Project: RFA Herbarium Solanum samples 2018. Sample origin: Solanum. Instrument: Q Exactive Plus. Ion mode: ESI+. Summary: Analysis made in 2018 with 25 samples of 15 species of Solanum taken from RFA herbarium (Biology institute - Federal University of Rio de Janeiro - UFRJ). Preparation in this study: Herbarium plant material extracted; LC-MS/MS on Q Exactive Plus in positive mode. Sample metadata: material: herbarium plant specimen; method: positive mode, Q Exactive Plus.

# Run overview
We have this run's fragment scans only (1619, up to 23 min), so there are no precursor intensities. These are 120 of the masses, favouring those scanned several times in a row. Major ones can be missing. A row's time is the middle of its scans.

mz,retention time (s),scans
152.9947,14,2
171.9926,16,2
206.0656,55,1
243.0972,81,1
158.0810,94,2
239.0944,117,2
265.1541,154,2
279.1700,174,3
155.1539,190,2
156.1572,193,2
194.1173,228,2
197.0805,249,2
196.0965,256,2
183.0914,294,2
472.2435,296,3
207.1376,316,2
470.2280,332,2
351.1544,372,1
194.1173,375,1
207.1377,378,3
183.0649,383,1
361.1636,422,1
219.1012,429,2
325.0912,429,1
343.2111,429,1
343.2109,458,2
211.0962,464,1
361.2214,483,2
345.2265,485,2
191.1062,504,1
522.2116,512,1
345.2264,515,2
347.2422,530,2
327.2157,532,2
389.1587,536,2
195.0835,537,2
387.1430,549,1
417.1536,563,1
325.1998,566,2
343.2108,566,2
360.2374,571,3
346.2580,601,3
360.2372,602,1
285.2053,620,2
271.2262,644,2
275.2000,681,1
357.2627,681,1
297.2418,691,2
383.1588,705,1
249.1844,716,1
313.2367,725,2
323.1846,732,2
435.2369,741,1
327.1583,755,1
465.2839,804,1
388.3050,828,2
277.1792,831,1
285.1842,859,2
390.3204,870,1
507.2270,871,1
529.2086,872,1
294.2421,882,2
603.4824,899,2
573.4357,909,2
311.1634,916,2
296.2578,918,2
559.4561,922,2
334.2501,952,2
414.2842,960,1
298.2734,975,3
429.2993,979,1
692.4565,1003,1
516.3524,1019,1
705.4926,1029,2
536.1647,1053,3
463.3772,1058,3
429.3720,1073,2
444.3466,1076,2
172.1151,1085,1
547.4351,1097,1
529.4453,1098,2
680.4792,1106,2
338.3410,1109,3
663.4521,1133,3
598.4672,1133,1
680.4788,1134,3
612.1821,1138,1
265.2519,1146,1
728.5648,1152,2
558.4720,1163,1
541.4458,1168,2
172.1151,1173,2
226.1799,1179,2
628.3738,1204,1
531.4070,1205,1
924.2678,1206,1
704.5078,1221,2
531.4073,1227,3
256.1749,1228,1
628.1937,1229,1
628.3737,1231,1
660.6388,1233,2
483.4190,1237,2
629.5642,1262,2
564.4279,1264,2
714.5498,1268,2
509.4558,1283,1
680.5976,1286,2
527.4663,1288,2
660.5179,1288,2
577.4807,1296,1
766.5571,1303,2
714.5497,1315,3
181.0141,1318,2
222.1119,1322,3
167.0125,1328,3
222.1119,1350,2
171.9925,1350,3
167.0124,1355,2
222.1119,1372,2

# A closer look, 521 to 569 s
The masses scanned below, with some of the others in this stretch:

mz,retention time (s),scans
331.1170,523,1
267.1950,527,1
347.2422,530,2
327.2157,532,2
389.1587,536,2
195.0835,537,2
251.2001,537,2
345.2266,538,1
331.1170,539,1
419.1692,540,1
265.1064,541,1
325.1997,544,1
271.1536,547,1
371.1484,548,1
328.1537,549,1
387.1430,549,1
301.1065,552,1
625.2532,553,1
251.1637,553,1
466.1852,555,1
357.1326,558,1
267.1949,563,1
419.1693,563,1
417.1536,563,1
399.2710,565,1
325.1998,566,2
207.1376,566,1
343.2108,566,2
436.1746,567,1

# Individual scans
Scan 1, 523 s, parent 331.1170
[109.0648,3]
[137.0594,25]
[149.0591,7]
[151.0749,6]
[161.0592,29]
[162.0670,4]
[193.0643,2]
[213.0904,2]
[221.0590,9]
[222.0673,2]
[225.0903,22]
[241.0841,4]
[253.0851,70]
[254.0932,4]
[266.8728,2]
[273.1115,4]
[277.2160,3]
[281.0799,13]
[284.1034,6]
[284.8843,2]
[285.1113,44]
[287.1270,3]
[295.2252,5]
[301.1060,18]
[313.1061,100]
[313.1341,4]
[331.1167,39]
Ion C18H19O6+, likely [M+H]+ of C18H18O6; structure open. (p = 0.95).
Fragment ions: 331.1167 C18H19O6+ precursor | 313.1061 C18H17O5+ (H2O lost) | 301.1060 C17H17O5+ (CH2O lost) | 285.1113 C17H17O4+ (CH2O2 lost) | 281.0799 C17H13O4+ | 273.1115 C16H17O4+ (C2H2O2 lost) | 253.0851 C16H13O3+ (C2H6O3 lost) | 225.0903 C15H13O2+ | 221.0590 C15H9O2+ | 161.0592 C10H9O2+ | 151.0749 C9H11O2+ | 149.0591 C9H9O2+ | 137.0594 C8H9O2+
Structure candidates for C18H18O6 [M+H]+, most likely first: Ficusal, COc1cc(C2Oc3c(OC)cc(C=O)cc3C2CO)ccc1O 0.34 | COc1cc(O)cc(C2Oc3c(OC)cc(C=O)cc3C2CO)c1 0.05 | 3,4-bis(4-hydroxy-3-methoxyphenyl)oxolan-2-one, COc1cc(C2COC(=O)C2c2ccc(O)c(OC)c2)ccc1O 0.05 | not listed 0.56

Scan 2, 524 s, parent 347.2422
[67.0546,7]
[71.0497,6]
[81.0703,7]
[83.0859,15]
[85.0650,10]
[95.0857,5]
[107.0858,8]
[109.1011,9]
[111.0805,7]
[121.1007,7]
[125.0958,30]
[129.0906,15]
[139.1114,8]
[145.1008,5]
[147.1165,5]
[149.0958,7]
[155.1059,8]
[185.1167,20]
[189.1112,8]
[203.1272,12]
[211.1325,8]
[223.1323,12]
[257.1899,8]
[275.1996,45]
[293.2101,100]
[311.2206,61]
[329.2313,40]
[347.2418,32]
Ion C18H35O6+, likely [M+H]+ of C18H34O6; structure open. (p = 0.99).
Fragment ions: 347.2418 C18H35O6+ precursor | 329.2313 C18H33O5+ (H2O lost) | 311.2206 C18H31O4+ (2 H2O lost) | 293.2101 C18H29O3+ (3 H2O lost) | 275.1996 C18H27O2+ | 257.1899 C18H25O+ | 203.1272 C10H19O4+ | 189.1112 C9H17O4+ | 185.1167 C10H17O3+ | 155.1059 C9H15O2+ | 149.0958 C10H13O+ | 147.1165 C11H15+ | 145.1008 C11H13+ | 139.1114 C9H15O+ | 129.0906 C7H13O2+ | 125.0958 C8H13O+ | 121.1007 C9H13+ | 111.0805 C7H11O+ | 109.1011 C8H13+ | 107.0858 C8H11+ | 95.0857 C7H11+ | 85.0650 C5H9O+ | 83.0859 C6H11+ | 81.0703 C6H9+ | 71.0497 C4H7O+ | 67.0546 C5H7+

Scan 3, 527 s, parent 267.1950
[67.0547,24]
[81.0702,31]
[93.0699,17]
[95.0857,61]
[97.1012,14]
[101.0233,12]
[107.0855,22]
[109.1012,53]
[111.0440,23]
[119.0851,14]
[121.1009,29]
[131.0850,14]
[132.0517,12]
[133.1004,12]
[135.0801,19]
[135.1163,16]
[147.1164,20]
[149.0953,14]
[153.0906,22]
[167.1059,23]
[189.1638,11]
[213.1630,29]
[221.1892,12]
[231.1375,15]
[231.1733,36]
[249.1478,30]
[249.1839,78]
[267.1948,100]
Composition C16H27O3+; not identified further. (p = 0.99).
Fragment ions: 267.1948 C16H27O3+ precursor | 249.1839 C16H25O2+ (H2O lost) | 231.1733 C16H23O+ (2 H2O lost) | 221.1892 C15H25O+ (CH2O2 lost) | 213.1630 C16H21+ (3 H2O lost) | 189.1638 C14H21+ (C2H6O3 lost) | 167.1059 C10H15O2+ | 153.0906 C9H13O2+ | 149.0953 C10H13O+ | 147.1164 C11H15+ | 135.1163 C10H15+ | 135.0801 C9H11O+ | 133.1004 C10H13+ | 131.0850 C10H11+ | 121.1009 C9H13+ | 119.0851 C9H11+ | 111.0440 C6H7O2+ | 109.1012 C8H13+ | 107.0855 C8H11+ | 101.0233 C4H5O3+ | 97.1012 C7H13+ | 95.0857 C7H11+ | 93.0699 C7H9+ | 81.0702 C6H9+ | 67.0547 C5H7+

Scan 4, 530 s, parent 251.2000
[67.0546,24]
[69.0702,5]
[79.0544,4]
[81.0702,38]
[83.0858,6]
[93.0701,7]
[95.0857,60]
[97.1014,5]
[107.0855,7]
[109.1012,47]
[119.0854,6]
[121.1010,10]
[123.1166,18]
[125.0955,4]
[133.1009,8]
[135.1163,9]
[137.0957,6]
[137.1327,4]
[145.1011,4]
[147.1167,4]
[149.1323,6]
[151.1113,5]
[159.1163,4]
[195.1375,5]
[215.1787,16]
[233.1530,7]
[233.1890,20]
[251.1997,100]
Composition C16H27O2+; not identified further. (p = 1.00).
Fragment ions: 251.1997 C16H27O2+ precursor | 233.1890 C16H25O+ (H2O lost) | 215.1787 C16H23+ (2 H2O lost) | 195.1375 C12H19O2+ (C4H8 lost) | 151.1113 C10H15O+ | 149.1323 C11H17+ | 147.1167 C11H15+ | 137.1327 C10H17+ | 137.0957 C9H13O+ | 135.1163 C10H15+ | 133.1009 C10H13+ | 125.0955 C8H13O+ | 123.1166 C9H15+ | 121.1010 C9H13+ | 119.0854 C9H11+ | 109.1012 C8H13+ | 107.0855 C8H11+ | 97.1014 C7H13+ | 95.0857 C7H11+ | 93.0701 C7H9+ | 83.0858 C6H11+ | 81.0702 C6H9+ | 79.0544 C6H7+ | 69.0702 C5H9+ | 67.0546 C5H7+

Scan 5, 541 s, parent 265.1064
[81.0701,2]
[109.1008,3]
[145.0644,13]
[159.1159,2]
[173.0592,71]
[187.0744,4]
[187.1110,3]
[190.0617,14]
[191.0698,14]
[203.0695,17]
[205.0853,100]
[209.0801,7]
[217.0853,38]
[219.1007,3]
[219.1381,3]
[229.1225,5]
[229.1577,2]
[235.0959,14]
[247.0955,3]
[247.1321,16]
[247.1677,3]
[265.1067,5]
Composition C14H17O5+; not identified further. (p = 1.00).
Fragment ions: 265.1067 C14H17O5+ precursor | 235.0959 C13H15O4+ (CH2O lost) | 217.0853 C13H13O3+ (CH4O2 lost) | 209.0801 C11H13O4+ (C3H4O lost) | 205.0853 C12H13O3+ (C2H4O2 lost) | 203.0695 C12H11O3+ (C2H6O2 lost) | 191.0698 C11H11O3+ (C3H6O2 lost) | 190.0617 C11H10O3+• | 173.0592 C11H9O2+ (C3H8O3 lost) | 145.0644 C10H9O+

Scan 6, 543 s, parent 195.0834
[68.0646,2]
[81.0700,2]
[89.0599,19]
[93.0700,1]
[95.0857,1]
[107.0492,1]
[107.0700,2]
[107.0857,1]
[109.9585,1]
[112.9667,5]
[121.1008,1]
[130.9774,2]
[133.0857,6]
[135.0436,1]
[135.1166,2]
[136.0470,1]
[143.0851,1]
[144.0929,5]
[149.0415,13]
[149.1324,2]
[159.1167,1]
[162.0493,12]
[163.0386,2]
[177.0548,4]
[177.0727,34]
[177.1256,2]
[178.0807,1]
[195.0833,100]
Best ion formula, uncertain: C11H15OS+. This spectrum alone may not be enough to confirm it. (p = 0.67).
Fragment ions: 195.0833 C11H15OS+ precursor | 177.0727 C11H13S+ (H2O lost) | 162.0493 C10H10S+• | 149.0415 C9H9S+ (C2H6O lost) | 144.0929 C11H12+• | 135.1166 C10H15+ (COS lost) | 81.0700 C6H9+

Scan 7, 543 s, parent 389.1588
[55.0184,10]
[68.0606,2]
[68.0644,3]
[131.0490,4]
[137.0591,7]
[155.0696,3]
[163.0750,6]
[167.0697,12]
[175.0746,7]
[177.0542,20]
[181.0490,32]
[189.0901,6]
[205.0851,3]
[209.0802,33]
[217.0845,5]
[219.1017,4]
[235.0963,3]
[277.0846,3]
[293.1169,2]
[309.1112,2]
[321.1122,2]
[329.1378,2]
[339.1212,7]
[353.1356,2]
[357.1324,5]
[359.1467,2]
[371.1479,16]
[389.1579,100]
Composition C21H25O7+; not identified further. (p = 1.00).
Fragment ions: 389.1579 C21H25O7+ precursor | 371.1479 C21H23O6+ (H2O lost) | 357.1324 C20H21O6+ (CH4O lost) | 329.1378 C19H21O5+ (C2H4O2 lost) | 321.1122 C20H17O4+ | 309.1112 C19H17O4+ | 293.1169 C19H17O3+ | 277.0846 C18H13O3+ | 235.0963 C13H15O4+ | 219.1017 C13H15O3+ | 209.0802 C11H13O4+ | 205.0851 C12H13O3+ | 189.0901 C12H13O2+ | 181.0490 C9H9O4+ | 177.0542 C10H9O3+ | 175.0746 C11H11O2+ | 167.0697 C9H11O3+ | 163.0750 C10H11O2+ | 155.0696 C8H11O3+ | 137.0591 C8H9O2+ | 131.0490 C9H7O+ | 55.0184 C3H3O+

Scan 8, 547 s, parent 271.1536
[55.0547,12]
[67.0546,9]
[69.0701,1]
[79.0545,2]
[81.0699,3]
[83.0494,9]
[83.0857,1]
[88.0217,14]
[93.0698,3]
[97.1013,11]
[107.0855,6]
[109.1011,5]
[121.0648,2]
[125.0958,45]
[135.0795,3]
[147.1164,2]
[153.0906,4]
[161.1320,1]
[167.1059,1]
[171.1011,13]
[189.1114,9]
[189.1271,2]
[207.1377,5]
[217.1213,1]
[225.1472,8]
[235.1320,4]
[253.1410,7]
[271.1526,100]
Composition C14H23O5+; not identified further. (p = 0.98).
Fragment ions: 271.1526 C14H23O5+ precursor | 235.1320 C14H19O3+ (2 H2O lost) | 207.1377 C13H19O2+ (CH2O2 + H2O lost) | 189.1271 C13H17O+ | 189.1114 C9H17O4+ (C5H6O lost) | 171.1011 C9H15O3+ | 153.0906 C9H13O2+ | 135.0795 C9H11O+ | 125.0958 C8H13O+ | 109.1011 C8H13+ | 107.0855 C8H11+ | 97.1013 C7H13+ | 93.0698 C7H9+ | 83.0494 C5H7O+ | 81.0699 C6H9+ | 79.0545 C6H7+ | 67.0546 C5H7+ | 55.0547 C4H7+

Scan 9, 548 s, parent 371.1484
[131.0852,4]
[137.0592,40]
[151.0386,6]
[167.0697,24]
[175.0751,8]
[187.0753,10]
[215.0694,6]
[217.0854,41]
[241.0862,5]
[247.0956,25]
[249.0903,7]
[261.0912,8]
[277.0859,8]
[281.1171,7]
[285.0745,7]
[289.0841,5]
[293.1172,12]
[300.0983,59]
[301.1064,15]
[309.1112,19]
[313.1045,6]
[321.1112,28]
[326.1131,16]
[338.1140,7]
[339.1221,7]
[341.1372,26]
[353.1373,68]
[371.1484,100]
Composition C21H23O6+; not identified further. (p = 0.99).
Fragment ions: 371.1484 C21H23O6+ precursor | 353.1373 C21H21O5+ (H2O lost) | 341.1372 C20H21O5+ (CH2O lost) | 339.1221 C20H19O5+ (CH4O lost) | 321.1112 C20H17O4+ | 309.1112 C19H17O4+ (C2H6O2 lost) | 301.1064 C17H17O5+ (C4H6O lost) | 300.0983 C17H16O5+• | 293.1172 C19H17O3+ (C2H6O3 lost) | 285.0745 C16H13O5+ (C5H10O lost) | 281.1171 C18H17O3+ (C3H6O3 lost) | 277.0859 C18H13O3+ | 261.0912 C18H13O2+ | 249.0903 C17H13O2+ | 247.0956 C14H15O4+ | 241.0862 C15H13O3+ | 217.0854 C13H13O3+ | 215.0694 C13H11O3+ | 187.0753 C12H11O2+ | 175.0751 C11H11O2+ | 167.0697 C9H11O3+ | 151.0386 C8H7O3+ | 137.0592 C8H9O2+ | 131.0852 C10H11+

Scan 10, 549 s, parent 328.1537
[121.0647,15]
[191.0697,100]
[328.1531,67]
Composition C19H22NO4+; not identified further. (p = 1.00).
Fragment ions: 328.1531 C19H22NO4+ precursor | 191.0697 C11H11O3+ | 121.0647 C8H9O+

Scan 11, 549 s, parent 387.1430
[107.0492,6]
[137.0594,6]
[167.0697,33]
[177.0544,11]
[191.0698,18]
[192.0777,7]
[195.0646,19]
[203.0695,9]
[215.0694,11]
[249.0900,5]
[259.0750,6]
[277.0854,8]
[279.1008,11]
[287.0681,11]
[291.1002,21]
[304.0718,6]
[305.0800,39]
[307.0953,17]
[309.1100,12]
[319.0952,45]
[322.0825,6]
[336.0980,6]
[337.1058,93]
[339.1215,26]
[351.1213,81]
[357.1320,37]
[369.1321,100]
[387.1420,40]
Ion C21H23O7+, likely [M+H]+ of C21H22O7; structure open. (p = 0.85).
Fragment ions: 387.1420 C21H23O7+ precursor | 369.1321 C21H21O6+ (H2O lost) | 357.1320 C20H21O6+ (CH2O lost) | 351.1213 C21H19O5+ (2 H2O lost) | 339.1215 C20H19O5+ (CH4O2 lost) | 337.1058 C20H17O5+ | 319.0952 C20H15O4+ | 307.0953 C19H15O4+ | 305.0800 C19H13O4+ | 279.1008 C18H15O3+ | 277.0854 C18H13O3+ | 259.0750 C18H11O2+ | 249.0900 C17H13O2+ | 215.0694 C13H11O3+ | 203.0695 C12H11O3+ | 195.0646 C10H11O4+ | 191.0698 C11H11O3+ | 177.0544 C10H9O3+ | 167.0697 C9H11O3+ | 137.0594 C8H9O2+ | 107.0492 C7H7O+
Structure candidates for C21H22O7 [M+H]+, most likely first: COc1cc(C2Oc3c(OC)cc(C=CC=O)cc3C2CO)cc(OC)c1O 0.35 | not listed 0.65

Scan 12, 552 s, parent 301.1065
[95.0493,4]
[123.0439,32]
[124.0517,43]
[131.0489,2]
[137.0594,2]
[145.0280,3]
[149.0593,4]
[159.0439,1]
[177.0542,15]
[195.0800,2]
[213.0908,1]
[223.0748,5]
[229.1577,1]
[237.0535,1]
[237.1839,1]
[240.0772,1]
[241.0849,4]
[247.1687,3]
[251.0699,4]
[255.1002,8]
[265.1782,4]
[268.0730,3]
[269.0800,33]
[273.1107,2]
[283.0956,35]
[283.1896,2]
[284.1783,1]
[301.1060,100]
Composition C17H17O5+; not identified further. (p = 1.00).
Fragment ions: 301.1060 C17H17O5+ precursor | 283.0956 C17H15O4+ (H2O lost) | 269.0800 C16H13O4+ (CH4O lost) | 251.0699 C16H11O3+ | 241.0849 C15H13O3+ (C2H4O2 lost) | 223.0748 C15H11O2+ (C2H6O3 lost) | 195.0800 C14H11O+ | 177.0542 C10H9O3+ | 149.0593 C9H9O2+ | 145.0280 C9H5O2+ | 137.0594 C8H9O2+ | 131.0489 C9H7O+ | 124.0517 C7H8O2+• | 123.0439 C7H7O2+ | 95.0493 C6H7O+

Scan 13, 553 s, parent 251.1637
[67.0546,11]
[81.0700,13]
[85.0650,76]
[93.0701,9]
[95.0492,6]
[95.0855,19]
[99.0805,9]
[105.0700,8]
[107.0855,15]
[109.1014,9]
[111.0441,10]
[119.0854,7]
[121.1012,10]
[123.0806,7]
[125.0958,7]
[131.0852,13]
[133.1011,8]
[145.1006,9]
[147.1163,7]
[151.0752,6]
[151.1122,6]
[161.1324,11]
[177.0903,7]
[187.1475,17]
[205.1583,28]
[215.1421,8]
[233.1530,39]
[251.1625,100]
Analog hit: 1-methyl-4-(6-methylhept-5-en-2-yl)-2,3-dioxabicyclo[2.2.2]oct-5-ene | CC(C)=CCCC(C)C12C=CC(C)(CC1)OO2 | [M+H]+ | delta +13.9793 | +O -H2. Formula C15H22O3, [M+H]+. The link is tentative.
Fragment ions: 251.1625 C15H23O3+ precursor | 233.1530 C15H21O2+ (H2O lost) | 215.1421 C15H19O+ (2 H2O lost) | 205.1583 C14H21O+ (CH2O2 lost) | 177.0903 C11H13O2+ (C4H10O lost) | 161.1324 C12H17+ (C3H6O3 lost) | 151.1122 C10H15O+ | 147.1163 C11H15+ | 145.1006 C11H13+ | 133.1011 C10H13+ | 131.0852 C10H11+ | 125.0958 C8H13O+ | 123.0806 C8H11O+ | 121.1012 C9H13+ | 119.0854 C9H11+ | 111.0441 C6H7O2+ | 109.1014 C8H13+ | 107.0855 C8H11+ | 105.0700 C8H9+ | 95.0855 C7H11+ | 95.0492 C6H7O+ | 93.0701 C7H9+ | 85.0650 C5H9O+ | 81.0700 C6H9+ | 67.0546 C5H7+

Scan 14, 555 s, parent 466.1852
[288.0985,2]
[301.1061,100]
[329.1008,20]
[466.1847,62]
Best ion formula, uncertain: C26H28NO7+. (p = 0.78).
Fragment ions: 466.1847 C26H28NO7+ precursor | 329.1008 C18H17O6+ | 301.1061 C17H17O5+

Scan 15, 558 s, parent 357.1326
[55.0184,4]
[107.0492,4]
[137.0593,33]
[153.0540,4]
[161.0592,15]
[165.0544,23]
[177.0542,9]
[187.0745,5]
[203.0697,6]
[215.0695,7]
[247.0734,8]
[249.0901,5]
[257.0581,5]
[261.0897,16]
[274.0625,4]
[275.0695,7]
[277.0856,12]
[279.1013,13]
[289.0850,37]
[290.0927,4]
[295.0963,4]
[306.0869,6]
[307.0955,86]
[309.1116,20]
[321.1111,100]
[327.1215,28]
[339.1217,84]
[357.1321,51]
Composition C20H21O6+; not identified further. (p = 1.00).
Fragment ions: 357.1321 C20H21O6+ precursor | 339.1217 C20H19O5+ (H2O lost) | 327.1215 C19H19O5+ (CH2O lost) | 321.1111 C20H17O4+ (2 H2O lost) | 309.1116 C19H17O4+ (CH4O2 lost) | 307.0955 C19H15O4+ | 295.0963 C18H15O4+ (C2H6O2 lost) | 289.0850 C19H13O3+ | 279.1013 C18H15O3+ (C2H6O3 lost) | 277.0856 C18H13O3+ | 275.0695 C18H11O3+ | 261.0897 C18H13O2+ | 249.0901 C17H13O2+ | 215.0695 C13H11O3+ | 203.0697 C12H11O3+ | 187.0745 C12H11O2+ | 177.0542 C10H9O3+ | 165.0544 C9H9O3+ | 161.0592 C10H9O2+ | 153.0540 C8H9O3+ | 137.0593 C8H9O2+ | 107.0492 C7H7O+

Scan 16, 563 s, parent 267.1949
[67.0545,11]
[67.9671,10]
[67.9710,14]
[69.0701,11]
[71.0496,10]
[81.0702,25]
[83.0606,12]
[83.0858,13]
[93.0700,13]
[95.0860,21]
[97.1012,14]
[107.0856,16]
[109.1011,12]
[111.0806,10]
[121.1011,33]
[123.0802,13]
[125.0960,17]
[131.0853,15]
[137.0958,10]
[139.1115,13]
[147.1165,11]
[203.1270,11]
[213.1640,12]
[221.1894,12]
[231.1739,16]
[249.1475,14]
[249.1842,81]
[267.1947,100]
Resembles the [M+H-2H2O]+ spectrum of FA 18:2;O3 (m/z 293.2111); the precursor differs by -C2H2. Ion formula C16H27O3+. The formula is firmer than the structure.
Fragment ions: 267.1947 C16H27O3+ precursor | 249.1842 C16H25O2+ (H2O lost) | 231.1739 C16H23O+ (2 H2O lost) | 221.1894 C15H25O+ (CH2O2 lost) | 213.1640 C16H21+ (3 H2O lost) | 147.1165 C11H15+ | 137.0958 C9H13O+ | 131.0853 C10H11+ | 125.0960 C8H13O+ | 123.0802 C8H11O+ | 121.1011 C9H13+ | 111.0806 C7H11O+ | 109.1011 C8H13+ | 107.0856 C8H11+ | 97.1012 C7H13+ | 95.0860 C7H11+ | 93.0700 C7H9+ | 83.0858 C6H11+ | 81.0702 C6H9+ | 71.0496 C4H7O+ | 69.0701 C5H9+ | 67.0545 C5H7+

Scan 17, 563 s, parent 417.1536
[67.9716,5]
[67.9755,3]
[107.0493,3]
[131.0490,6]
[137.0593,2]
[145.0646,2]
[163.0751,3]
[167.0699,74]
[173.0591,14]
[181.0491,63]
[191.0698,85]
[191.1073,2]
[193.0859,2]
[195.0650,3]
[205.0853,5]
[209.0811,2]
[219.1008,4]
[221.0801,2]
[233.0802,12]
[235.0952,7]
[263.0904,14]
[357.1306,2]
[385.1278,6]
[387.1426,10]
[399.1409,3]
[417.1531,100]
Composition C22H25O8+; not identified further. (p = 1.00).
Fragment ions: 417.1531 C22H25O8+ precursor | 387.1426 C21H23O7+ (CH2O lost) | 385.1278 C21H21O7+ (CH4O lost) | 263.0904 C14H15O5+ | 235.0952 C13H15O4+ | 233.0802 C13H13O4+ | 219.1008 C13H15O3+ | 205.0853 C12H13O3+ | 191.0698 C11H11O3+ | 181.0491 C9H9O4+ | 173.0591 C11H9O2+ | 167.0699 C9H11O3+ | 131.0490 C9H7O+

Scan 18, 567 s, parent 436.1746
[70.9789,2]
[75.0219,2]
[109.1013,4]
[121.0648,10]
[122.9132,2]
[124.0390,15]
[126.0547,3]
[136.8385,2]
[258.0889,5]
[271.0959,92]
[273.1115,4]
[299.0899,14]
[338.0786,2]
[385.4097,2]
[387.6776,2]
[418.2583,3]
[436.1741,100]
Ion C25H26NO6+, likely [M+H]+ of C25H25NO6; structure open. (p = 0.83).
Fragment ions: 436.1741 C25H26NO6+ precursor | 273.1115 C16H17O4+ | 271.0959 C16H15O4+ | 124.0390 C6H6NO2+ | 121.0648 C8H9O+ | 109.1013 C8H13+
Structure candidates for C25H25NO6 [M+H]+, most likely first: COc1cc(C=C(C(=O)NCCc2ccc(O)cc2)c2ccc(O)c(OC)c2)ccc1O (in silico) 0.13 | not listed 0.87

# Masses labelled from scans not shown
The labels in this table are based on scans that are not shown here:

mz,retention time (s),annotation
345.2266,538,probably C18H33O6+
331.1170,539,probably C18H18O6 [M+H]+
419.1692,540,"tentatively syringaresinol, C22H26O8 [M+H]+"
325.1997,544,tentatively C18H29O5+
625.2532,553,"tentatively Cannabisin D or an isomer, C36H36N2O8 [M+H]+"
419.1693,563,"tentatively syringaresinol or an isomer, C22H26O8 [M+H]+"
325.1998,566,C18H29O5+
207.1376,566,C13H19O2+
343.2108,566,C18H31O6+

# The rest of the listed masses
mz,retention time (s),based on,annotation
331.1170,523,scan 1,probably C18H18O6 [M+H]+
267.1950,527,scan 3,C16H27O3+
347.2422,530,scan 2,probably C18H34O6 [M+H]+
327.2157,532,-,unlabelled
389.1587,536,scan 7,C21H25O7+
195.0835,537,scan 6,tentatively C11H15OS+
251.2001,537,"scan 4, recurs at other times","C16H27O2+ (perhaps background, or a peak's tail)"
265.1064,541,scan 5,C14H17O5+
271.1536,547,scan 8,C14H23O5+
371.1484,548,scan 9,C21H23O6+
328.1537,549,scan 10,C19H22NO4+
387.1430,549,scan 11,probably C21H22O7 [M+H]+
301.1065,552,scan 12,C17H17O5+
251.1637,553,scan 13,probably C15H22O3 [M+H]+
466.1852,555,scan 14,tentatively C26H28NO7+
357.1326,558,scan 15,C20H21O6+
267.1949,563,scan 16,C16H27O3+
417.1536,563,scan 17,C22H25O8+
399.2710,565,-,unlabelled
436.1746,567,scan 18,probably C25H25NO6 [M+H]+